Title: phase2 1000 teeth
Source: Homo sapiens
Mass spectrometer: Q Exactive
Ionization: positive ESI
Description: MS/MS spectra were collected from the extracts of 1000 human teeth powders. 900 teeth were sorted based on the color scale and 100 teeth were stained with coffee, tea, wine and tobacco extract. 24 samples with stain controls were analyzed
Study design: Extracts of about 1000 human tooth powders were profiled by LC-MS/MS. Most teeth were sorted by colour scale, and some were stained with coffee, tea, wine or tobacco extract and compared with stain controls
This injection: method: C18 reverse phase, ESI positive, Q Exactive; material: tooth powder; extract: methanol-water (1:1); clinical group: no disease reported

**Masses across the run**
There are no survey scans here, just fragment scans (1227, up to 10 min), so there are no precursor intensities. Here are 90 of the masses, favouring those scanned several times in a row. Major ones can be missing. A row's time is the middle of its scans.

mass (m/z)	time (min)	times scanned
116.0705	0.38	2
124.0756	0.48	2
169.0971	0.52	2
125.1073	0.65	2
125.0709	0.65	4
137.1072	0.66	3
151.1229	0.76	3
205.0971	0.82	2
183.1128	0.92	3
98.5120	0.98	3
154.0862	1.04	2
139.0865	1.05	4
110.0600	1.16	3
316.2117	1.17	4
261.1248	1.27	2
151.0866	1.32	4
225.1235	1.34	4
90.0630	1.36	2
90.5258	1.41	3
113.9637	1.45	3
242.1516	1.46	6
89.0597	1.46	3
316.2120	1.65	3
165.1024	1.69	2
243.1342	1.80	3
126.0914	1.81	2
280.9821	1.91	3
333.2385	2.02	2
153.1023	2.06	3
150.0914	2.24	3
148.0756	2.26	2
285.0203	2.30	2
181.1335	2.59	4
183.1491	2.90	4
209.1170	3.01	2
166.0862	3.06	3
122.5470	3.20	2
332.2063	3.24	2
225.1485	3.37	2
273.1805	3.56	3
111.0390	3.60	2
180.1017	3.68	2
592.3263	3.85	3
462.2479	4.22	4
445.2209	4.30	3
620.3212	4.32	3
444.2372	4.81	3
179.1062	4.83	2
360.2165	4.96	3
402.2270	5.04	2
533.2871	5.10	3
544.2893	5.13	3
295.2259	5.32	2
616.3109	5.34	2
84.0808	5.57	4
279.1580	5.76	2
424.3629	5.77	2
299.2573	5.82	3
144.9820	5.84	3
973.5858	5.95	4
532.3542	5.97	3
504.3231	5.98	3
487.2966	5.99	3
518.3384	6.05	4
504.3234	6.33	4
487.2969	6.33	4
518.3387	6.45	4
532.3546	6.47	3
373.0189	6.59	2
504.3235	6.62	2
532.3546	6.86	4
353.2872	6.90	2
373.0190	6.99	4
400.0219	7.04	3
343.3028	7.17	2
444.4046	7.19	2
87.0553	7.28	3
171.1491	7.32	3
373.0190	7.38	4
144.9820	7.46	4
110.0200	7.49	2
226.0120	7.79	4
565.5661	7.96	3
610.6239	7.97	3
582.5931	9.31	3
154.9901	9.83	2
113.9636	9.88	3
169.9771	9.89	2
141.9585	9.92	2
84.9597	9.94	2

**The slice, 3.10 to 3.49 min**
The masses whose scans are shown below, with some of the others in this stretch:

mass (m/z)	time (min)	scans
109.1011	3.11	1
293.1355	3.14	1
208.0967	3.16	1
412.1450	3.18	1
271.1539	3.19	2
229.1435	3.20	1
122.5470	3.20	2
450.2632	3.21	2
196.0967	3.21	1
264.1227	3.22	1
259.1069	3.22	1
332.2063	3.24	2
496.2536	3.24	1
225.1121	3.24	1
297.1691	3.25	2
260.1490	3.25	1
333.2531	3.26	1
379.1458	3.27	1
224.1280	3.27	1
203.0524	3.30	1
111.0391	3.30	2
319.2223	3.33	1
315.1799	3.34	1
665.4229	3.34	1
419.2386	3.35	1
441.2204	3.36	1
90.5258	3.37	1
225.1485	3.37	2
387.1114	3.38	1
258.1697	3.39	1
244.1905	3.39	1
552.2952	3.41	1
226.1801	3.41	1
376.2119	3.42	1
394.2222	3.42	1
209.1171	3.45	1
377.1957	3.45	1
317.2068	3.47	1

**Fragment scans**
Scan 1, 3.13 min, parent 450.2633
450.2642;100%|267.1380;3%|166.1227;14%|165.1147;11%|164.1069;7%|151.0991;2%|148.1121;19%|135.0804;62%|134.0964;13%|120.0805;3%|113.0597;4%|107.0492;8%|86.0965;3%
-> The ion is C28H36NO4+. (p = 0.96). Class: Benzene and substituted derivatives.
Peaks: 450.2642: C28H36NO4+ precursor; 267.1380: C18H19O2+; 166.1227: C10H16NO+; 165.1147: C10H15NO+•; 164.1069: C10H14NO+; 148.1121: C10H14N+; 135.0804: C9H11O+; 134.0964: C9H12N+; 120.0805: C8H10N+; 113.0597: C6H9O2+; 107.0492: C7H7O+; 86.0965: C5H12N+

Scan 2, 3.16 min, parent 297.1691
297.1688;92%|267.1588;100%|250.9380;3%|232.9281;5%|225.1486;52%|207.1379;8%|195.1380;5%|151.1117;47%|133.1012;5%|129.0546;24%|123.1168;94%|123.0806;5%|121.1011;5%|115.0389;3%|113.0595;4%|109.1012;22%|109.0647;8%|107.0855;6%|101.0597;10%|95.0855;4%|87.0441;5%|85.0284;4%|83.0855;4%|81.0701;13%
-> Tentative composition C16H25O5+. (p = 0.61).
Peaks: 297.1688: C16H25O5+ precursor; 267.1588: C15H23O4+ (CH2O lost); 225.1486: C13H21O3+ (C3H4O2 lost); 207.1379: C13H19O2+ (C3H6O3 lost); 195.1380: C12H19O2+; 151.1117: C10H15O+; 133.1012: C10H13+; 129.0546: C6H9O3+; 123.1168: C9H15+; 123.0806: C8H11O+; 121.1011: C9H13+; 109.1012: C8H13+; 109.0647: C7H9O+; 107.0855: C8H11+; 101.0597: C5H9O2+; 95.0855: C7H11+; 87.0441: C4H7O2+; 85.0284: C4H5O2+; 81.0701: C6H9+

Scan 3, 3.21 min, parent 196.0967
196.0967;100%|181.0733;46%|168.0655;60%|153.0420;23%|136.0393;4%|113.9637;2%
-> The ion is C10H14NO3+. (p = 1.00).
Peaks: 196.0967: C10H14NO3+ precursor; 181.0733: C9H11NO3+•; 168.0655: C8H10NO3+ (C2H4 lost); 153.0420: C7H7NO3+•; 136.0393: C7H6NO2+ (C3H8O lost)

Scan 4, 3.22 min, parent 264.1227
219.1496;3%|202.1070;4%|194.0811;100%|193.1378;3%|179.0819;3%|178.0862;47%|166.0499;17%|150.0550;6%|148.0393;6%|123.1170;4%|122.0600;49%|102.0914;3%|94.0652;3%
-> The ion is C14H18NO4+. (p = 0.99).
Peaks: 194.0811: C10H12NO3+ (C4H6O lost); 178.0862: C10H12NO2+ (C4H6O2 lost); 166.0499: C8H8NO3+ (C6H10O lost); 150.0550: C8H8NO2+; 148.0393: C8H6NO2+; 123.1170: C9H15+; 122.0600: C7H8NO+

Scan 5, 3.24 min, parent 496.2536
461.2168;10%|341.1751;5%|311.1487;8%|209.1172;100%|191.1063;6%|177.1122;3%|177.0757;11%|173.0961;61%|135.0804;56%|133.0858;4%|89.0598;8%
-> Ion C25H38NO9+, likely [M+NH4]+ of C25H34O9; structure open. (p = 0.99). Class: Benzene and substituted derivatives.
Peaks: 461.2168: C25H33O8+ (H2O + NH3 lost); 311.1487: C16H23O6+; 209.1172: C12H17O3+; 191.1063: C12H15O2+; 177.0757: C7H13O5+; 173.0961: C12H13O+; 135.0804: C9H11O+; 133.0858: C6H13O3+; 89.0598: C4H9O2+

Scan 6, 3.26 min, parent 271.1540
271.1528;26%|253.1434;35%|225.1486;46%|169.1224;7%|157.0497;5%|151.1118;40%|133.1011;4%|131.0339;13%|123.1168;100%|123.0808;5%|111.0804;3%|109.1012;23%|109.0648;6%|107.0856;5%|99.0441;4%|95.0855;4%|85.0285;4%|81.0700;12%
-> The ion is C14H23O5+. (p = 0.99).
Peaks: 271.1528: C14H23O5+ precursor; 253.1434: C14H21O4+ (H2O lost); 225.1486: C13H21O3+ (CH2O2 lost); 169.1224: C10H17O2+; 157.0497: C7H9O4+; 151.1118: C10H15O+; 133.1011: C10H13+; 131.0339: C5H7O4+; 123.1168: C9H15+; 123.0808: C8H11O+; 109.1012: C8H13+; 109.0648: C7H9O+; 107.0856: C8H11+; 95.0855: C7H11+; 81.0700: C6H9+

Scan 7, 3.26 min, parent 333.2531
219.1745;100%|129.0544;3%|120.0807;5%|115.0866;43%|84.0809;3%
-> Ion C20H33N2O2+, likely [M+H]+ of C20H32N2O2; structure open. (p = 0.95).
Peaks: 219.1745: C15H23O+; 120.0807: C8H10N+; 115.0866: C5H11N2O+

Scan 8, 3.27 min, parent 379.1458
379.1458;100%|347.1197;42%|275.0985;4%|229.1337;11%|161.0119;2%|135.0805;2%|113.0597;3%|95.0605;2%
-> Mass differences fit CH4O to 347.1197. Small ions: 135.0805 C9H11O+, 113.0597 C6H9O2+. No confident formula. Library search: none.

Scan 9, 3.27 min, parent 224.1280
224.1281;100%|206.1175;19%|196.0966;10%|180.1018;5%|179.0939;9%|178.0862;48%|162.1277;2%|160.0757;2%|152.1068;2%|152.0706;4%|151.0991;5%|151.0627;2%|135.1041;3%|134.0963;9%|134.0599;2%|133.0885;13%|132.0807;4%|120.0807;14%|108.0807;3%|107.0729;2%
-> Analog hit: 2-(N-Ethyl-m-toluidino)ethanol | CCN(CCO)c1cccc(C)c1 | [M+H]+ | delta +43.9898 | +CO2. That gives C12H17NO3 ([M+H]+). The link is tentative.
Peaks: 224.1281: C12H18NO3+ precursor; 206.1175: C12H16NO2+ (H2O lost); 196.0966: C10H14NO3+ (C2H4 lost); 180.1018: C10H14NO2+ (C2H4O lost); 179.0939: C10H13NO2+•; 178.0862: C10H12NO2+ (C2H6O lost); 162.1277: C11H16N+ (CH2O3 lost); 152.1068: C9H14NO+ (C3H4O2 lost); 152.0706: C8H10NO2+ (C4H8O lost); 134.0963: C9H12N+ (C3H6O3 lost); 132.0807: C9H10N+ (C3H8O3 lost); 120.0807: C8H10N+; 108.0807: C7H10N+

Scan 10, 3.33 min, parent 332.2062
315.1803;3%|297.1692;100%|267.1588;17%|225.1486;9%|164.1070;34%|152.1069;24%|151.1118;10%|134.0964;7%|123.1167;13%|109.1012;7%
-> The ion is C16H30NO6+. (p = 1.00).
Peaks: 297.1692: C16H25O5+ (H2O + NH3 lost); 267.1588: C15H23O4+; 225.1486: C13H21O3+; 164.1070: C10H14NO+; 152.1069: C9H14NO+; 151.1118: C10H15O+; 123.1167: C9H15+; 109.1012: C8H13+

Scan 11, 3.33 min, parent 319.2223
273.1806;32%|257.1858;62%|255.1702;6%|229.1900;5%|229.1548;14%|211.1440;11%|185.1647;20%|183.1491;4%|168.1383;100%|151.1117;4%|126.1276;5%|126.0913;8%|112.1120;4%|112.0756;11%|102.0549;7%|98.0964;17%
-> Ion C15H31N2O5+, likely [M+H]+ of C15H30N2O5; structure open. (p = 0.95).
Peaks: 273.1806: C13H25N2O4+ (C2H6O lost); 257.1858: C13H25N2O3+ (C2H6O2 lost); 255.1702: C13H23N2O3+; 229.1900: C12H25N2O2+ (C3H6O3 lost); 229.1548: C11H21N2O3+ (C4H10O2 lost); 185.1647: C10H21N2O+; 168.1383: C10H18NO+; 126.1276: C8H16N+; 126.0913: C7H12NO+; 112.0756: C6H10NO+; 102.0549: C4H8NO2+; 98.0964: C6H12N+

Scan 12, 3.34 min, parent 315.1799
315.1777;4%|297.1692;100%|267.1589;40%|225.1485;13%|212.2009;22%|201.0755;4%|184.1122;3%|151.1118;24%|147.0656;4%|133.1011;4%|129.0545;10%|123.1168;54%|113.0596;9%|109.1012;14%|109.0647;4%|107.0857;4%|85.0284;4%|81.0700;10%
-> The ion is C16H27O6+. (p = 0.93).
Peaks: 315.1777: C16H27O6+ precursor; 297.1692: C16H25O5+ (H2O lost); 267.1589: C15H23O4+ (CH4O2 lost); 225.1485: C13H21O3+ (C3H6O3 lost); 151.1118: C10H15O+; 129.0545: C6H9O3+; 123.1168: C9H15+; 113.0596: C6H9O2+; 109.1012: C8H13+; 107.0857: C8H11+; 81.0700: C6H9+

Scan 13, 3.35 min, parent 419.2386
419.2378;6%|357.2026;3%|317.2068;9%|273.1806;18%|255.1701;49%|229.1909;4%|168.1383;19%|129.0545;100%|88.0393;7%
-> Ion C19H35N2O8+, likely [M+H]+ of C19H34N2O8; structure open. (p = 0.97).
Peaks: 419.2378: C19H35N2O8+ precursor; 317.2068: C15H29N2O5+; 273.1806: C13H25N2O4+; 255.1701: C13H23N2O3+; 168.1383: C10H18NO+; 129.0545: C6H9O3+; 88.0393: C3H6NO2+

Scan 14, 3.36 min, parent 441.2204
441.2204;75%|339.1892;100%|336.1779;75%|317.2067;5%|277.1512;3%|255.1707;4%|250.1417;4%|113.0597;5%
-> Comes out with scan 13, and together they fit one molecule, C19H34N2O8, as [M+H]+ there and [M+Na]+ here. So this ion is probably C19H34N2NaO8+.
Peaks: 441.2204: C19H34N2NaO8+ precursor; 339.1892: C15H28N2NaO5+; 336.1779: C16H27NNaO5+; 317.2067: C15H29N2O5+; 255.1707: C13H23N2O3+; 250.1417: C12H21NNaO3+; 113.0597: C6H9O2+

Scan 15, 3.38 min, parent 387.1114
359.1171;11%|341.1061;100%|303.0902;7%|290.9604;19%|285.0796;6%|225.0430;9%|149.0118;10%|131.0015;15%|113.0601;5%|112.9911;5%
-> Tentative composition C18H19N4O4S+. (p = 0.51).
Peaks: 359.1171: C17H19N4O3S+ (CO lost); 341.1061: C17H17N4O2S+ (CH2O2 lost); 303.0902: C14H15N4O2S+ (C4H4O2 lost); 285.0796: C14H13N4OS+; 113.0601: C6H9O2+

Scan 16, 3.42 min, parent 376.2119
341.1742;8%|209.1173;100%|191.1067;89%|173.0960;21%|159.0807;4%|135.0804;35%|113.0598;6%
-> [M+NH4]+, C21H26O5, CC(C)(c1ccc(OCC(O)CO)cc1)c1ccc(OCC2CO2)cc1, Bisphenol A (2,3-dihydroxypropyl) glycidyl ether [level 2].
Peaks: 341.1742: C21H25O4+ (H2O + NH3 lost); 209.1173: C12H17O3+; 191.1067: C12H15O2+; 173.0960: C12H13O+; 135.0804: C9H11O+

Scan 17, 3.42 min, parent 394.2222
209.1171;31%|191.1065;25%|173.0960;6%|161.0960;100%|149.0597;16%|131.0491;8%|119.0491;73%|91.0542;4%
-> The ion is C21H32NO6+. (p = 0.99). Class: Benzene and substituted derivatives.
Peaks: 209.1171: C12H17O3+; 191.1065: C12H15O2+; 173.0960: C12H13O+; 161.0960: C11H13O+; 149.0597: C9H9O2+; 131.0491: C9H7O+; 119.0491: C8H7O+

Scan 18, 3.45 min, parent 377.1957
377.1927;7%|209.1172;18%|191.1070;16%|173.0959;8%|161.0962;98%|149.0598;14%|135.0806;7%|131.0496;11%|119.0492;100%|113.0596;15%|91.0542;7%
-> [M+H]+ of C21H28O6; a weak lead is Bisphenol A bis(2,3-dihydroxypropyl) ether, CC(C)(c1ccc(OCC(O)CO)cc1)c1ccc(OCC(O)CO)cc1 or something close to it. (p = 0.54). Class: Benzene and substituted derivatives.
Ranked candidates for C21H28O6 [M+H]+: Bisphenol A bis(2,3-dihydroxypropyl) ether, CC(C)(c1ccc(OCC(O)CO)cc1)c1ccc(OCC(O)CO)cc1: 0.40; CC(C)(c1ccccc1OCC(O)CO)c1ccccc1OCC(O)CO: 0.08; CC(C)(c1ccc(OCCOCO)cc1)c1ccc(OCCOCO)cc1: 0.03; CC(C)(c1ccc(O)c(CC(O)CO)c1)c1ccc(O)c(CC(O)CO)c1: 0.03; something else: 0.46
Peaks: 377.1927: C21H29O6+ precursor; 209.1172: C12H17O3+; 191.1070: C12H15O2+; 173.0959: C12H13O+; 161.0962: C11H13O+; 149.0598: C9H9O2+; 135.0806: C9H11O+; 131.0496: C9H7O+; 119.0492: C8H7O+; 113.0596: C6H9O2+; 91.0542: C7H7+

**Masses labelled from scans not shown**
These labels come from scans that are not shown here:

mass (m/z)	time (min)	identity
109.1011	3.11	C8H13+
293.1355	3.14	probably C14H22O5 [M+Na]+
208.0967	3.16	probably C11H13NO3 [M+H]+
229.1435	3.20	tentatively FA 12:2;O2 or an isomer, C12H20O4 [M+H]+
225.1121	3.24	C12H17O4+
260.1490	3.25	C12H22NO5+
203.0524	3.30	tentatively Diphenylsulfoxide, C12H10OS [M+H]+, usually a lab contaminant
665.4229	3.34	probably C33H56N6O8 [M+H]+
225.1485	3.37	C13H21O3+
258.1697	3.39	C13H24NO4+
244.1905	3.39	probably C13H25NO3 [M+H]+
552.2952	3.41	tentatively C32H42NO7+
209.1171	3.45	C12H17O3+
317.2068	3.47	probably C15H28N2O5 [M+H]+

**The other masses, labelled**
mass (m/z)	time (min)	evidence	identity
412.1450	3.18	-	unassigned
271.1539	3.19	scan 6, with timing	probably [M+H]+ of the molecule that gives 293.1355 (C14H22O5)
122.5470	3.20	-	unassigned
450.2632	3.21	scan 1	C28H36NO4+
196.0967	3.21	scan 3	C10H14NO3+
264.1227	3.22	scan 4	C14H18NO4+
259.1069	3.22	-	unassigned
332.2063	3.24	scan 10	C16H30NO6+
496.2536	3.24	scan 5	probably C25H34O9 [M+NH4]+
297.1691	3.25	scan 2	tentatively C16H25O5+
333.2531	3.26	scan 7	probably C20H32N2O2 [M+H]+
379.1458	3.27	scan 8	unassigned
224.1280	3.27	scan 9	probably C12H17NO3 [M+H]+
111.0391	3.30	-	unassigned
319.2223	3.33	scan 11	probably C15H30N2O5 [M+H]+
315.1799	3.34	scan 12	C16H27O6+
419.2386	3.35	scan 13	probably C19H34N2O8 [M+H]+
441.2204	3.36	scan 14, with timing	probably [M+Na]+ of the molecule that gives 419.2386 (C19H34N2O8)
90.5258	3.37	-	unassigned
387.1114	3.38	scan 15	tentatively C18H19N4O4S+
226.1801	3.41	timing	probably [M+H-H2O]+ of the molecule that gives 244.1905 (C13H25NO3)
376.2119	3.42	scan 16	putatively Bisphenol A (2,3-dihydroxypropyl) glycidyl ether, C21H26O5 [M+NH4]+, usually a lab contaminant
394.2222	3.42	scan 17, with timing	probably [M+NH4]+ of the molecule that gives 377.1957 (tentatively Bisphenol A bis(2,3-dihydroxypropyl) ether or an isomer), usually a lab contaminant
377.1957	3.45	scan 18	tentatively Bisphenol A bis(2,3-dihydroxypropyl) ether or an isomer, C21H28O6 [M+H]+, usually a lab contaminant

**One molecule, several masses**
- At 3.14 min, 2 masses probably come from one molecule, C14H22O5: 293.1355 [M+Na]+ and 271.1539 [M+H]+.
- At 3.35 min, 2 masses probably come from one molecule, C19H34N2O8: 419.2386 [M+H]+ and 441.2204 [M+Na]+.
- At 3.39 min, 2 masses probably come from one molecule, C13H25NO3: 244.1905 [M+H]+ and 226.1801 [M+H-H2O]+.
- At 3.45 min, 2 masses probably come from one molecule, tentatively Bisphenol A bis(2,3-dihydroxypropyl) ether or an isomer (C21H28O6), usually a lab contaminant: 377.1957 [M+H]+ and 394.2222 [M+NH4]+.